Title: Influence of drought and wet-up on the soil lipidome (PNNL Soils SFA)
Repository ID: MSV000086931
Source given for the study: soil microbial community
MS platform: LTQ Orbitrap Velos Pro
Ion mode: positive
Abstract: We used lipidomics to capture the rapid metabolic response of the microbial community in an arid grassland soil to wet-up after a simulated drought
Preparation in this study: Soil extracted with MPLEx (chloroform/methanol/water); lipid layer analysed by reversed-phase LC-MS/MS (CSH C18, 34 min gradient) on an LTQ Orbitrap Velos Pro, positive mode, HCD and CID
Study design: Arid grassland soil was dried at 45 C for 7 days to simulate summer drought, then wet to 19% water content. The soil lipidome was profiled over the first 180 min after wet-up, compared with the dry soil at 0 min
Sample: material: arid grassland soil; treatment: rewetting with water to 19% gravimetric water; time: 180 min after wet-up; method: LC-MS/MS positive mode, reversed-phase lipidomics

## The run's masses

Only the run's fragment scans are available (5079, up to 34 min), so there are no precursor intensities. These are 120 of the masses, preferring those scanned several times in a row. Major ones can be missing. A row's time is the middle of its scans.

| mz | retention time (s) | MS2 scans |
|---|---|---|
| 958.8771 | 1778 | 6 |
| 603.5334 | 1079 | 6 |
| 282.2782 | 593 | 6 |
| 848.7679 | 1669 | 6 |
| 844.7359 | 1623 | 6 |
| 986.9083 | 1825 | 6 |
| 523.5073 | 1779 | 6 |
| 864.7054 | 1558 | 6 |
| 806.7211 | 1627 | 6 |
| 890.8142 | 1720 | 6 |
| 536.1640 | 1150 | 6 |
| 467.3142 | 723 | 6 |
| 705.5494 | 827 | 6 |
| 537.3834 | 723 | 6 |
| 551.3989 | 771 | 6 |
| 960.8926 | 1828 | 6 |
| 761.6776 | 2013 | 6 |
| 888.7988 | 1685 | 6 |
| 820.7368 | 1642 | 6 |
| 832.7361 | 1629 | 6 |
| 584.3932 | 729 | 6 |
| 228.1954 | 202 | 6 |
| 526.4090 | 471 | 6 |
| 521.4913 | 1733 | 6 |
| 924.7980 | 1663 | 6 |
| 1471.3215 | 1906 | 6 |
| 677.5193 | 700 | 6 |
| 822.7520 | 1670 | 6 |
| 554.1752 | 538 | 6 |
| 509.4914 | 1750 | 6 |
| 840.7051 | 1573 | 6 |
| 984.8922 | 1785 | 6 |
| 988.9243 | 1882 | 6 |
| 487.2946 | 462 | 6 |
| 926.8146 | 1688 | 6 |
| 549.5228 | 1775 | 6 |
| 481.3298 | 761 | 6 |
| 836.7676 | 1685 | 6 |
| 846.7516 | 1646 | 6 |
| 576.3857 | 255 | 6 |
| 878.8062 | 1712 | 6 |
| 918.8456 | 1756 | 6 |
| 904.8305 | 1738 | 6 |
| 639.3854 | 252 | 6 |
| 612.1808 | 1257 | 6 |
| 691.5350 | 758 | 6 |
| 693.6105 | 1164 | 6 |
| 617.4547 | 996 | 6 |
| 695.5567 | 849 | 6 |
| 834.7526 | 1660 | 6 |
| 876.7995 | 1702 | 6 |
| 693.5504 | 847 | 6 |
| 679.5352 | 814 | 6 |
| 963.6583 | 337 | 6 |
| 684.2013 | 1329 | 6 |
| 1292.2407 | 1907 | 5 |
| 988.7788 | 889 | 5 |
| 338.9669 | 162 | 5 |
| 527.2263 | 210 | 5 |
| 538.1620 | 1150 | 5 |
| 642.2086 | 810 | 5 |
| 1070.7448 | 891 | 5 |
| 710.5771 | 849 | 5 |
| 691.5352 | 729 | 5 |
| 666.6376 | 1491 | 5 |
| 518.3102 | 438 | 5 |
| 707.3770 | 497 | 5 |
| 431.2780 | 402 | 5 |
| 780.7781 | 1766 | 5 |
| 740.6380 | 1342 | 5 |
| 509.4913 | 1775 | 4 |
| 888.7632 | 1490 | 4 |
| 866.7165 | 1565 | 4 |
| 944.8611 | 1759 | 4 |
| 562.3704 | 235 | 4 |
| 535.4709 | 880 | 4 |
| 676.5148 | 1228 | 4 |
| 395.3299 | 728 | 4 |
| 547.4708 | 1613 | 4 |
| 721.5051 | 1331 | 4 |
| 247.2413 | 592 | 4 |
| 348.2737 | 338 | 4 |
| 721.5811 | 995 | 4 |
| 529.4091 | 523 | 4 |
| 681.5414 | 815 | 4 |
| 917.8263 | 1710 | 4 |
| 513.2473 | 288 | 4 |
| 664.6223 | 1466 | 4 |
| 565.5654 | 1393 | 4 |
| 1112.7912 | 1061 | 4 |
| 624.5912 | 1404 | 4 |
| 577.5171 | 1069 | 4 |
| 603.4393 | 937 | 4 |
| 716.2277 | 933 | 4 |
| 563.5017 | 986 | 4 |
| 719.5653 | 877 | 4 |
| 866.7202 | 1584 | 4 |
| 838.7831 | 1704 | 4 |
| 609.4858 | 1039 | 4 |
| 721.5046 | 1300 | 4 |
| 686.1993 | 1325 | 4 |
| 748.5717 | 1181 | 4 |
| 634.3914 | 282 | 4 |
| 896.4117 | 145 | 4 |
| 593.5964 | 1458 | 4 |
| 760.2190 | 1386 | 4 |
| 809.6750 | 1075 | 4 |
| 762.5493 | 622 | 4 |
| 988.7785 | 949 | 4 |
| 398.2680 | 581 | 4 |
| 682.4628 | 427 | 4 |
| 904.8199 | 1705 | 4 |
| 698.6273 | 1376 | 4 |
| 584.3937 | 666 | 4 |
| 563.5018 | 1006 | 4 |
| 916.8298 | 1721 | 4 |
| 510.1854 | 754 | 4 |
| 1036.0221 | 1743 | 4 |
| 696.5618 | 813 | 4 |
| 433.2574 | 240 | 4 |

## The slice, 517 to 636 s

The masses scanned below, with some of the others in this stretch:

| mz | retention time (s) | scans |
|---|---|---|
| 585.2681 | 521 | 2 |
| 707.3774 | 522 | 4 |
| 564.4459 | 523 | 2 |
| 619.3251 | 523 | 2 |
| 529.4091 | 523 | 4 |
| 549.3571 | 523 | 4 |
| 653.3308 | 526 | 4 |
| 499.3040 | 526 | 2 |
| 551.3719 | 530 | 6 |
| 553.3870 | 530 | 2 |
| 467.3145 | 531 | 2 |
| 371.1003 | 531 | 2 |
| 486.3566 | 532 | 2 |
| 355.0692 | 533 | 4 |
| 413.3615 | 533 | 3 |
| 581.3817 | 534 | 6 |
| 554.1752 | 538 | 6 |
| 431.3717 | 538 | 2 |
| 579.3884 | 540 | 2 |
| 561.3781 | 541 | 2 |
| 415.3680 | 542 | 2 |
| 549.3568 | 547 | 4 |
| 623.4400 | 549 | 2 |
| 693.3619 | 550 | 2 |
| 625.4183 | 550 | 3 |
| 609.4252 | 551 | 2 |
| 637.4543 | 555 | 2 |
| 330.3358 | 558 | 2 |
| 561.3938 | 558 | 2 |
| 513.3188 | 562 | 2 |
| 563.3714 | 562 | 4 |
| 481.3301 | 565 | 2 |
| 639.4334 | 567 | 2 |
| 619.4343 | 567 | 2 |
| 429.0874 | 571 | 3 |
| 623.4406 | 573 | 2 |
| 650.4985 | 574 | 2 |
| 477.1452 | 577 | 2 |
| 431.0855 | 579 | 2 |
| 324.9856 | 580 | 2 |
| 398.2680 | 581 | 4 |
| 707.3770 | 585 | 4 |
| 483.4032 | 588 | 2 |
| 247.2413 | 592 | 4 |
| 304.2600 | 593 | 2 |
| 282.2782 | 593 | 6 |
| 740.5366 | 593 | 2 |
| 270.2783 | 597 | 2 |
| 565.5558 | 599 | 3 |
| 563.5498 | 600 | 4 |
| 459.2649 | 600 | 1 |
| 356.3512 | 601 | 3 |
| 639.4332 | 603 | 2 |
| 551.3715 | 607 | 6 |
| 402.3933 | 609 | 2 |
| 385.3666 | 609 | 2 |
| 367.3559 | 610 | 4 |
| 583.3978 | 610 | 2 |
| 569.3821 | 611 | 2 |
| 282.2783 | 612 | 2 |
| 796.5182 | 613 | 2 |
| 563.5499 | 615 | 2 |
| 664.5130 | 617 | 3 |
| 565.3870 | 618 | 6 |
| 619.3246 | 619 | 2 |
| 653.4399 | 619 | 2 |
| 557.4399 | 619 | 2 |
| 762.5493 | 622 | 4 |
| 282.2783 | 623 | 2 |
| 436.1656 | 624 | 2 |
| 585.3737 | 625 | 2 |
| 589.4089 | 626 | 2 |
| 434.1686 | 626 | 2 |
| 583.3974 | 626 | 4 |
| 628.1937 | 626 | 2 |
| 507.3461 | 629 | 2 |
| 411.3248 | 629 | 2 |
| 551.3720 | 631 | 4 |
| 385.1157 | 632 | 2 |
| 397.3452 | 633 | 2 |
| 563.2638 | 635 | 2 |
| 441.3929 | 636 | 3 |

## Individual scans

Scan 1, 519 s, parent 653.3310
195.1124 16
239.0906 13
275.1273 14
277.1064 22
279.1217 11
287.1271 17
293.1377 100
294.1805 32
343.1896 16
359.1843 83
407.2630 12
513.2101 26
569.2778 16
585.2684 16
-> Tentative composition C33H50N4NaO6S+. A better scan would help confirm this.
Peak formulas, by exact mass:
585.2684 C28H42N4NaO6S+ loss of C5H8
294.1805 C15H24N3O3+
195.1124 C10H15N2O2+
Chance of each structure for C33H50N4O6S [M+Na]+:
25% Remikiren, CC(C)(C)S(=O)(=O)CC(Cc1ccccc1)C(=O)NC(Cc1cnc[nH]1)C(=O)NC(CC1CCCCC1)C(O)C(O)C1CC1
75% other

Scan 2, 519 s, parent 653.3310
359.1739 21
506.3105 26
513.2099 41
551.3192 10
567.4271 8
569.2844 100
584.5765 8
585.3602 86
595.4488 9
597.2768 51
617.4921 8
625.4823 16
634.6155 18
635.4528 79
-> Tentative composition C33H50N4NaO6S+. A better scan would help confirm this.

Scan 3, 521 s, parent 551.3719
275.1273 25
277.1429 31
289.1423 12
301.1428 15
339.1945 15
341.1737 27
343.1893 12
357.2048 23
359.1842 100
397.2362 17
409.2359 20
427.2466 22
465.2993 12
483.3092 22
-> Ion C35H51O5+, likely [M+H]+ of C35H50O5; structure open.
Peak formulas, by exact mass:
483.3092 C30H43O5+ loss of C5H8
465.2993 C30H41O4+ loss of C5H10O
427.2466 C26H35O5+ loss of C9H16
409.2359 C26H33O4+ loss of C9H18O
397.2362 C25H33O4+ loss of C10H18O
359.1842 C21H27O5+ loss of C14H24
357.2048 C22H29O4+ loss of C13H22O
343.1893 C21H27O4+
341.1737 C21H25O4+
339.1945 C22H27O3+
301.1428 C18H21O4+
289.1423 C17H21O4+
277.1429 C16H21O4+
275.1273 C16H19O4+

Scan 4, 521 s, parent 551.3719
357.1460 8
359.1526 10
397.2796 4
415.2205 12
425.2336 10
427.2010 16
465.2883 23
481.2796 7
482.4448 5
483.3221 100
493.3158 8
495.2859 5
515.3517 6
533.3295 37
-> Tentative composition C35H51O5+. A better scan would help confirm this.

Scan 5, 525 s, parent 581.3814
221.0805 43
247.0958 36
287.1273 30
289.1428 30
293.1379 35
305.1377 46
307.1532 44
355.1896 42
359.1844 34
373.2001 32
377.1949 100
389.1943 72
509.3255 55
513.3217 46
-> Tentative formulas, best first: C36H53O6+, score 0.81. If C36H53O6+: assigned ions: 513.3217 C31H45O6+, 509.3255 C32H45O5+, 389.1943 C22H29O6+, 377.1949 C21H29O6+, 373.2001 C22H29O5+, 359.1844 C21H27O5+, 355.1896 C22H27O4+, 307.1532 C17H23O5+, 305.1377 C17H21O5+, 293.1379 C16H21O5+, 289.1428 C17H21O4+, 287.1273 C17H19O4+, 247.0958 C14H15O4+, 221.0805 C12H13O4+. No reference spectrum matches.

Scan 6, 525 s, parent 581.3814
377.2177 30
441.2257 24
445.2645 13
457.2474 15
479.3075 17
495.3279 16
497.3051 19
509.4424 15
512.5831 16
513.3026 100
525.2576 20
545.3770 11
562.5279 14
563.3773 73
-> Tentative composition C36H53O6+. A better scan would help confirm this. Some main peaks are unassigned, so the spectrum may be mixed.

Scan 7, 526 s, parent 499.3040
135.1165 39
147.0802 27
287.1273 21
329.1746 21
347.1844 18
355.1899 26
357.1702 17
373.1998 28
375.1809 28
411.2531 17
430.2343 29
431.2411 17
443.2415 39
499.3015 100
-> Ion C30H43O6+, likely [M+H]+ of C30H42O6; structure open.
Peak formulas, by exact mass:
499.3015 C30H43O6+ precursor
443.2415 C26H35O6+ loss of C4H8
431.2411 C25H35O6+ loss of C5H8
430.2343 C25H34O6+•
411.2531 C26H35O4+ loss of C4H8O2
373.1998 C22H29O5+ loss of C8H14O
357.1702 C21H25O5+ loss of C9H18O
355.1899 C22H27O4+ loss of C8H16O2
347.1844 C20H27O5+ loss of C10H16O
329.1746 C20H25O4+ loss of C10H18O2
287.1273 C17H19O4+
147.0802 C10H11O+
135.1165 C10H15+

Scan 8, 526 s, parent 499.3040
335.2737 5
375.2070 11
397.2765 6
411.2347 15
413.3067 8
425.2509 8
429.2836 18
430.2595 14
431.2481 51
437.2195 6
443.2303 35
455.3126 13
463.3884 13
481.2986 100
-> Tentative composition C30H43O6+. Some main peaks are unassigned, so the spectrum may be mixed.

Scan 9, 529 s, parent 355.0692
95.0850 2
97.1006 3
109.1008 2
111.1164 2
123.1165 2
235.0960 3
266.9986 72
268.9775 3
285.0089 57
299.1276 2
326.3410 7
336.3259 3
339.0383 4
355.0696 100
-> Reads as siloxane background ion.

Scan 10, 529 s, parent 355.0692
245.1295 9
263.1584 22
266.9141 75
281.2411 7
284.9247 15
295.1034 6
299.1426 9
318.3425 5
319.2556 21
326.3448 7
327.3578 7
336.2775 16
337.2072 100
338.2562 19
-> Reads as siloxane background ion. A better scan would help confirm this.

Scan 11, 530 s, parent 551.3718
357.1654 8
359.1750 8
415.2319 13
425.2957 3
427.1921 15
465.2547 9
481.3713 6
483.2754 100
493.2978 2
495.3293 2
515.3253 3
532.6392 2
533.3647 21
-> Tentative composition C35H51O5+. A better scan would help confirm this. Some main peaks are unassigned, so the spectrum may be mixed.

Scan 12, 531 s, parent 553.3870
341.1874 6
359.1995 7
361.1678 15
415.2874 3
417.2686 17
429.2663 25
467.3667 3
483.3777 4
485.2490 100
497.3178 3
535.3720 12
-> Ion formula C35H53O5+; adduct and structure open. A better scan would help confirm this. Some main peaks are unassigned, so the spectrum may be mixed.

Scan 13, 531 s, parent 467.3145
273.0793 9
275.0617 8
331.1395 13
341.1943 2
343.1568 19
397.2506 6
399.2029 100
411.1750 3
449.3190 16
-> Ion formula C30H43O4+; adduct and structure open. A better scan would help confirm this. Some main peaks are unassigned, so the spectrum may be mixed.

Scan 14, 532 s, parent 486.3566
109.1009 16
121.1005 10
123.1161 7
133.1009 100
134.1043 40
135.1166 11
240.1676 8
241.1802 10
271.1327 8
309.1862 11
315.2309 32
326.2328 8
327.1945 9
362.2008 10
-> Ion C30H48NO4+, likely [M+NH4]+ of C30H44O4; structure open.
Peak formulas, by exact mass:
327.1945 C21H27O3+ loss of C9H21NO
326.2328 C18H32NO4+ loss of C12H16
315.2309 C21H31O2+ loss of C9H17NO2
271.1327 C17H19O3+
241.1802 C14H25O3+
135.1166 C10H15+
133.1009 C10H13+
123.1161 C9H15+
121.1005 C9H13+
109.1009 C8H13+

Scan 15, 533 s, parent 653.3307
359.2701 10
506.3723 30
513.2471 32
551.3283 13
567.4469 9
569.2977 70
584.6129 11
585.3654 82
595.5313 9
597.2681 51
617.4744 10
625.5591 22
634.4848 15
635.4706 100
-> Tentative composition C33H50N4NaO6S+. A better scan would help confirm this.
Peak formulas, by exact mass:
597.2681 C29H42N4NaO6S+ loss of C4H8
585.3654 C32H49N4O6+ loss of CHNaS
551.3283 C31H48N2NaO3S+ loss of C2H2N2O3
Chance of each structure for C33H50N4O6S [M+Na]+:
25% Remikiren, CC(C)(C)S(=O)(=O)CC(Cc1ccccc1)C(=O)NC(Cc1cnc[nH]1)C(=O)NC(CC1CCCCC1)C(O)C(O)C1CC1
75% other

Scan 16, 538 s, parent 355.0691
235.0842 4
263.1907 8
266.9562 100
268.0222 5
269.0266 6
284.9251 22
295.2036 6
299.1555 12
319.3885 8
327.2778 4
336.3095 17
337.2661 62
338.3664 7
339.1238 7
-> Reads as siloxane background ion. A better scan would help confirm this.

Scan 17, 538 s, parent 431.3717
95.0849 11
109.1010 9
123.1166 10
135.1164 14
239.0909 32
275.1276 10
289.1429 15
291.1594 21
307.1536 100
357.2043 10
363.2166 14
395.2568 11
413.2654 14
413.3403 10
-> Tentative composition C25H51O5+. This ion alone may not settle the call. Some main peaks are unassigned, so the spectrum may be mixed.

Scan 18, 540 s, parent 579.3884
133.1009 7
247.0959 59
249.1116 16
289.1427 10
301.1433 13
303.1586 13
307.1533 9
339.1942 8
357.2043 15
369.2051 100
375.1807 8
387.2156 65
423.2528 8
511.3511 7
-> By mass alone: 133.1009 C10H13+. Tentative formulas, best first: C34H51N4O4+, score 0.11. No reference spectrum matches.

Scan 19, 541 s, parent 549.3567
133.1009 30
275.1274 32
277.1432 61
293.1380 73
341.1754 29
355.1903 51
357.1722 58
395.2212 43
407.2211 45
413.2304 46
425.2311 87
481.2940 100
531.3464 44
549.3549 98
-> Tentative composition C36H45N4O+. A better scan would help confirm this.
Peak formulas, by exact mass:
549.3549 C36H45N4O+ precursor
531.3464 C36H43N4+ loss of H2O
481.2940 C31H37N4O+ loss of C5H8
425.2311 C27H29N4O+ loss of C9H16
407.2211 C27H27N4+ loss of C9H18O
395.2212 C26H27N4+ loss of C10H18O
355.1903 C23H23N4+ loss of C13H22O
341.1754 C22H21N4+
293.1380 C17H17N4O+
277.1432 C17H17N4+
275.1274 C17H15N4+
133.1009 C10H13+

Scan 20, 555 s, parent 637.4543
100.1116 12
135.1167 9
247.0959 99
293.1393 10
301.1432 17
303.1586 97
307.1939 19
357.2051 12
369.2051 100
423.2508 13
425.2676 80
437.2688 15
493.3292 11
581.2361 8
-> By mass alone: 135.1167 C10H15+, 100.1116 C6H14N+. Formula: undetermined. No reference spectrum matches.

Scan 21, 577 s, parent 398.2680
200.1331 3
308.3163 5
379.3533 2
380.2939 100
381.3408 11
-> Ion formula C25H36NO3+; adduct and structure open. A better scan would help confirm this. Some main peaks are unassigned, so the spectrum may be mixed.

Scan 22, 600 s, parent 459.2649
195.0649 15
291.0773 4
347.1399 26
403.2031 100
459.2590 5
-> Tentative composition C27H40O4P+.
Peak formulas, by exact mass:
403.2031 C23H32O4P+ loss of C4H8
347.1399 C19H24O4P+ loss of C8H16

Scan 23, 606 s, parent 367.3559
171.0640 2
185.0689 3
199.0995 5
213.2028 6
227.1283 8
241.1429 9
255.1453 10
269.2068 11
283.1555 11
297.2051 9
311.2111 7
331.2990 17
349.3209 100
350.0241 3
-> Tentative composition C24H47O2+. Some main peaks are unassigned, so the spectrum may be mixed.

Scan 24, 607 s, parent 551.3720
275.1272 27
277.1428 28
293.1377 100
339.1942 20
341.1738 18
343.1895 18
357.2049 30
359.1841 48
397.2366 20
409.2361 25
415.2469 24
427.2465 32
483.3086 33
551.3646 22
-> Tentative composition C35H51O5+. Likely class: Prenol lipids.
Peak formulas, by exact mass:
483.3086 C30H43O5+ loss of C5H8
427.2465 C26H35O5+ loss of C9H16
415.2469 C25H35O5+ loss of C10H16
409.2361 C26H33O4+ loss of C9H18O
397.2366 C25H33O4+ loss of C10H18O
359.1841 C21H27O5+ loss of C14H24
357.2049 C22H29O4+ loss of C13H22O
343.1895 C21H27O4+
341.1738 C21H25O4+
339.1942 C22H27O3+
293.1377 C16H21O5+
277.1428 C16H21O4+
275.1272 C16H19O4+

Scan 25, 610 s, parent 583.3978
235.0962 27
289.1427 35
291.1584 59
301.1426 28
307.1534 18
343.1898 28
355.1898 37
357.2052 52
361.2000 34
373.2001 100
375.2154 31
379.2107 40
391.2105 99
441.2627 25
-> Ion C36H55O6+, likely [M+H]+ of C36H54O6; structure open.
Peak formulas, by exact mass:
441.2627 C27H37O5+ loss of C9H18O
391.2105 C22H31O6+ loss of C14H24
379.2107 C21H31O6+
375.2154 C22H31O5+
373.2001 C22H29O5+
361.2000 C21H29O5+
357.2052 C22H29O4+
355.1898 C22H27O4+
343.1898 C21H27O4+
307.1534 C17H23O5+
301.1426 C18H21O4+
291.1584 C17H23O4+
289.1427 C17H21O4+
235.0962 C13H15O4+

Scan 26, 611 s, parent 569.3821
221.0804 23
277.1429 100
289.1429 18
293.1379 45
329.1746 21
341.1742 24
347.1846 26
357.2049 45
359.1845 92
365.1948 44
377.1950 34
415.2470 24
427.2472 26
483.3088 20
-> Ion C35H53O6+, likely [M+H]+ of C35H52O6; structure open.
Peak formulas, by exact mass:
483.3088 C30H43O5+ loss of C5H10O
427.2472 C26H35O5+ loss of C9H18O
415.2470 C25H35O5+ loss of C10H18O
377.1950 C21H29O6+ loss of C14H24
365.1948 C20H29O6+
359.1845 C21H27O5+
357.2049 C22H29O4+
347.1846 C20H27O5+
341.1742 C21H25O4+
329.1746 C20H25O4+
293.1379 C16H21O5+
289.1429 C17H21O4+
277.1429 C16H21O4+
221.0804 C12H13O4+

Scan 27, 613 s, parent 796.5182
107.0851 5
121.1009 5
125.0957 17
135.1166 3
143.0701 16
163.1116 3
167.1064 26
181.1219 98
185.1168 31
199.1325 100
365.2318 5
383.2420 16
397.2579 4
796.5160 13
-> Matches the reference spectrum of Trinactin. Formula C43H70O12, ion [M+NH4]+, structure CCC1CC2CCC(O2)C(C)C(=O)OC(CC)CC2CCC(O2)C(C)C(=O)OC(CC)CC2CCC(O2)C(C)C(=O)OC(C)CC2CCC(O2)C(C)C(=O)O1. Class: Macrolides and analogues.
Peak formulas, by exact mass:
796.5160 C43H74NO12+ precursor
397.2579 C22H37O6+
383.2420 C21H35O6+
365.2318 C21H33O5+
199.1325 C11H19O3+
185.1168 C10H17O3+
181.1219 C11H17O2+
167.1064 C10H15O2+
163.1116 C11H15O+
143.0701 C7H11O3+
135.1166 C10H15+
125.0957 C8H13O+
121.1009 C9H13+
107.0851 C8H11+

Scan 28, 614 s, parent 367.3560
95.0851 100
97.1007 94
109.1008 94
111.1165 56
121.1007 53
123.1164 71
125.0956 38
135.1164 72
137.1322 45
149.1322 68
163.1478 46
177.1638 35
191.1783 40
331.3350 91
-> Ion C24H47O2+, likely [M+H]+ of C24H46O2; structure open.
Peak formulas, by exact mass:
331.3350 C24H43+ loss of 2 H2O
191.1783 C14H23+
177.1638 C13H21+
163.1478 C12H19+
149.1322 C11H17+
137.1322 C10H17+
135.1164 C10H15+
125.0956 C8H13O+
123.1164 C9H15+
121.1007 C9H13+
111.1165 C8H15+
109.1008 C8H13+
97.1007 C7H13+
95.0851 C7H11+

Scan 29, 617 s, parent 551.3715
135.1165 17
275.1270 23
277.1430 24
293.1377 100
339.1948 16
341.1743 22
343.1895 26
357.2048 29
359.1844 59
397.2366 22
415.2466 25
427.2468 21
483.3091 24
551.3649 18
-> Tentative composition C35H51O5+. Likely class: Prenol lipids.
Peak formulas, by exact mass:
483.3091 C30H43O5+ loss of C5H8
427.2468 C26H35O5+ loss of C9H16
415.2466 C25H35O5+ loss of C10H16
397.2366 C25H33O4+ loss of C10H18O
359.1844 C21H27O5+ loss of C14H24
357.2048 C22H29O4+ loss of C13H22O
343.1895 C21H27O4+
341.1743 C21H25O4+
339.1948 C22H27O3+
293.1377 C16H21O5+
277.1430 C16H21O4+
275.1270 C16H19O4+
135.1165 C10H15+

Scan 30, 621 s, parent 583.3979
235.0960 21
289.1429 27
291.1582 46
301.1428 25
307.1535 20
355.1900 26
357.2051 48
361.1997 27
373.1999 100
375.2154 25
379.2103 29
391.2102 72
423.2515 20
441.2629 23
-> Ion C36H55O6+, likely [M+H]+ of C36H54O6; structure open.
Peak formulas, by exact mass:
441.2629 C27H37O5+ loss of C9H18O
423.2515 C27H35O4+ loss of C9H20O2
391.2102 C22H31O6+ loss of C14H24
379.2103 C21H31O6+
375.2154 C22H31O5+
373.1999 C22H29O5+
361.1997 C21H29O5+
357.2051 C22H29O4+
355.1900 C22H27O4+
307.1535 C17H23O5+
301.1428 C18H21O4+
291.1582 C17H23O4+
289.1429 C17H21O4+
235.0960 C13H15O4+

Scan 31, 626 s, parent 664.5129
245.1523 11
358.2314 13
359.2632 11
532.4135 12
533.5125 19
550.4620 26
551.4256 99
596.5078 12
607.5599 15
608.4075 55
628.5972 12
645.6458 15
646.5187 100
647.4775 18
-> Tentative composition C39H70NO7+. A better scan would help confirm this.

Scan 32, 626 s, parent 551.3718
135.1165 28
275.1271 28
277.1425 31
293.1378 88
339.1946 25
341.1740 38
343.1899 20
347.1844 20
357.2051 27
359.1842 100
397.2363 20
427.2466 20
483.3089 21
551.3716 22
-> Tentative composition C35H51O5+. Likely class: Prenol lipids.
Peak formulas, by exact mass:
551.3716 C35H51O5+ precursor
483.3089 C30H43O5+ loss of C5H8
427.2466 C26H35O5+ loss of C9H16
397.2363 C25H33O4+ loss of C10H18O
359.1842 C21H27O5+ loss of C14H24
357.2051 C22H29O4+ loss of C13H22O
347.1844 C20H27O5+
343.1899 C21H27O4+
341.1740 C21H25O4+
339.1946 C22H27O3+
293.1378 C16H21O5+
277.1425 C16H21O4+
275.1271 C16H19O4+
135.1165 C10H15+

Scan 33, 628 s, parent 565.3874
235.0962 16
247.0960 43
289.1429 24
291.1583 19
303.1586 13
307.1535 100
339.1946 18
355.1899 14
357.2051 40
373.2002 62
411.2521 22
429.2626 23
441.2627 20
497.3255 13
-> Ion formula C36H53O5+; adduct and structure open. Likely class: Prenol lipids.
Peak formulas, by exact mass:
497.3255 C31H45O5+ loss of C5H8
441.2627 C27H37O5+ loss of C9H16
429.2626 C26H37O5+ loss of C10H16
411.2521 C26H35O4+ loss of C10H18O
373.2002 C22H29O5+ loss of C14H24
357.2051 C22H29O4+
355.1899 C22H27O4+
339.1946 C22H27O3+
307.1535 C17H23O5+
303.1586 C18H23O4+
291.1583 C17H23O4+
289.1429 C17H21O4+
247.0960 C14H15O4+
235.0962 C13H15O4+

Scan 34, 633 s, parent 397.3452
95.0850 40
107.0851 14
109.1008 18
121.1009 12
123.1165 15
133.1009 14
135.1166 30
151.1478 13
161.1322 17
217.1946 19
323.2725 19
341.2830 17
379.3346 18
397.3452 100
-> Ion formula C28H45O+; adduct and structure open.
Peak formulas, by exact mass:
397.3452 C28H45O+ precursor
379.3346 C28H43+ loss of H2O
341.2830 C24H37O+ loss of C4H8
323.2725 C24H35+ loss of C4H10O
217.1946 C16H25+ loss of C12H20O
161.1322 C12H17+
151.1478 C11H19+
135.1166 C10H15+
133.1009 C10H13+
123.1165 C9H15+
121.1009 C9H13+
109.1008 C8H13+
107.0851 C8H11+
95.0850 C7H11+

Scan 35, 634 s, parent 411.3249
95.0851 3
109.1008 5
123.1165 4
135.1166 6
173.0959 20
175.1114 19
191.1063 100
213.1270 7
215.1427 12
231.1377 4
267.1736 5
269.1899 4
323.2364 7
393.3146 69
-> Ion formula C28H43O2+; adduct and structure open. Likely class: Steroids and steroid derivatives.
Peak formulas, by exact mass:
393.3146 C28H41O+ loss of H2O
323.2364 C23H31O+ loss of C5H12O
269.1899 C19H25O+ loss of C9H18O
267.1736 C19H23O+ loss of C9H20O
231.1377 C15H19O2+ loss of C13H24
215.1427 C15H19O+ loss of C13H24O
213.1270 C15H17O+ loss of C13H26O
191.1063 C12H15O2+
175.1114 C12H15O+
173.0959 C12H13O+
135.1166 C10H15+
109.1008 C8H13+
Chance of each structure:
10% C=C(CCC(C)C1CCC2C3=C(CCC21C)C1(C)CCC(O)CC1=CC3=O)C(C)C as [M+H]+ (in silico)
4% Ergosterol peroxide, CC(C)C(C)C=CC(C)C1CCC2C1(C)CCC1C23C=CC2(CC(O)CCC12C)OO3 as [M+H-H2O]+
86% other

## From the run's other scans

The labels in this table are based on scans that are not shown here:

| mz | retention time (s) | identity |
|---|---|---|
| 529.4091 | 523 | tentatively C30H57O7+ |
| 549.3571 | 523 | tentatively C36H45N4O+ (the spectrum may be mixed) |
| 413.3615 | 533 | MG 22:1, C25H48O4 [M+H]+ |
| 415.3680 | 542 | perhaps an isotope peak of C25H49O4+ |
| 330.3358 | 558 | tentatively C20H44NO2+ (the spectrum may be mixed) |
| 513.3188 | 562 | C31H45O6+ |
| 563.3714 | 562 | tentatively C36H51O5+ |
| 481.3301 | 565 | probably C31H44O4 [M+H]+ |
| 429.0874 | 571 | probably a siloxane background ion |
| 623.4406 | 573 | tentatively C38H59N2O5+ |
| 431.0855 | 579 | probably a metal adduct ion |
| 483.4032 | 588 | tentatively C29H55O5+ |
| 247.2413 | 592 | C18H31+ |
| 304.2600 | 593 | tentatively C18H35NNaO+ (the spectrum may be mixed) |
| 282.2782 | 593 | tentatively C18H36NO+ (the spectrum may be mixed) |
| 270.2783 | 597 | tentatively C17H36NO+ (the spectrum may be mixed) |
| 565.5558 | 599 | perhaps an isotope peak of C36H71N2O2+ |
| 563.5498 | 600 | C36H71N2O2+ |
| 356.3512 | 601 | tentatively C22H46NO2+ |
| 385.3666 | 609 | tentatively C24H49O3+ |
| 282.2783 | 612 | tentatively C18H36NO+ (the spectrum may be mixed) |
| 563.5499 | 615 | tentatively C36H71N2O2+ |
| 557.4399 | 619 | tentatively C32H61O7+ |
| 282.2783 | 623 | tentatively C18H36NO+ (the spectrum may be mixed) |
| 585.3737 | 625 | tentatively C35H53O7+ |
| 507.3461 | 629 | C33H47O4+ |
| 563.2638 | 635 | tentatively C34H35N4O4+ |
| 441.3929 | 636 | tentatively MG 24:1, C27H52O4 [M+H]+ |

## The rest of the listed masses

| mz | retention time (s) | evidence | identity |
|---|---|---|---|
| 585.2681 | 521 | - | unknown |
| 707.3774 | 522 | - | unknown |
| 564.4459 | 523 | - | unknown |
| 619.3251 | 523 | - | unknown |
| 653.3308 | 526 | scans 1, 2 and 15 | tentatively C33H50N4NaO6S+ |
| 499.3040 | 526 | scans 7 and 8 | probably C30H42O6 [M+H]+ |
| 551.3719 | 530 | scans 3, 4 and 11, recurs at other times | probably C35H50O5 [M+H]+ (perhaps background, or a peak's tail) |
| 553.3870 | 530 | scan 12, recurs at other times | probably C35H53O5+ (the spectrum may be mixed) (perhaps background, or a peak's tail) |
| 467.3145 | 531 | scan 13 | probably C30H43O4+ (the spectrum may be mixed) |
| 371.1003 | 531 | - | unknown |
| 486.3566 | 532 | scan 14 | probably C30H44O4 [M+NH4]+ |
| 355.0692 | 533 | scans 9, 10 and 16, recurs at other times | probably a siloxane background ion (perhaps background, or a peak's tail) |
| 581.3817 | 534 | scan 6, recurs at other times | tentatively C36H53O6+ (the spectrum may be mixed) (perhaps background, or a peak's tail) |
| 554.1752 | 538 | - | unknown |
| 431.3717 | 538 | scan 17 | tentatively C25H51O5+ (the spectrum may be mixed) |
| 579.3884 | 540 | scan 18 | unknown |
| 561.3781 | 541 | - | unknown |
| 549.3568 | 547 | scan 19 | tentatively C36H45N4O+ |
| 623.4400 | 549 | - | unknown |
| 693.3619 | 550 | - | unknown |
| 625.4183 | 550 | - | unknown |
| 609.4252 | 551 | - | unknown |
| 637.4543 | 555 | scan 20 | unknown |
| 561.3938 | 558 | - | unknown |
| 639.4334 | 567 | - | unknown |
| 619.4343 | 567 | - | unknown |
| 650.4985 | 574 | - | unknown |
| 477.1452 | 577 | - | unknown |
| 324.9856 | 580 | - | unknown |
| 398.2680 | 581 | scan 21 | probably C25H36NO3+ (the spectrum may be mixed) |
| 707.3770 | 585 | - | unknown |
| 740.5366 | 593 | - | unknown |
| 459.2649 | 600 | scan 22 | tentatively C27H40O4P+ |
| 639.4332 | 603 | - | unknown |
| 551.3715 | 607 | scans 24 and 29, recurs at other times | tentatively C35H51O5+ (perhaps background, or a peak's tail) |
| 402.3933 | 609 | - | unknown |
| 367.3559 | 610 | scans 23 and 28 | probably C24H46O2 [M+H]+ |
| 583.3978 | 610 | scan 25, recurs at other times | probably C36H54O6 [M+H]+ (perhaps background, or a peak's tail) |
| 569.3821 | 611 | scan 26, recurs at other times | probably C35H52O6 [M+H]+ (perhaps background, or a peak's tail) |
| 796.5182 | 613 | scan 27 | putatively Trinactin, C43H70O12 [M+NH4]+ |
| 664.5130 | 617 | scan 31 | tentatively C39H70NO7+ |
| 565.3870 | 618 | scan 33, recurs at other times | C36H53O5+ (perhaps background, or a peak's tail) |
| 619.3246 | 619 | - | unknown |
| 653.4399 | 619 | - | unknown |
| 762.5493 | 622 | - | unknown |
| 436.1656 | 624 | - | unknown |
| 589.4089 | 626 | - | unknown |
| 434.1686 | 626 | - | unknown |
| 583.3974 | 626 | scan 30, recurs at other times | probably C36H54O6 [M+H]+ (perhaps background, or a peak's tail) |
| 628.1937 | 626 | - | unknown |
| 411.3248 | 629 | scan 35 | C28H43O2+ |
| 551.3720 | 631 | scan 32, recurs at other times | tentatively C35H51O5+ (perhaps background, or a peak's tail) |
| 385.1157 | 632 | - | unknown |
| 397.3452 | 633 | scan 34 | C28H45O+ |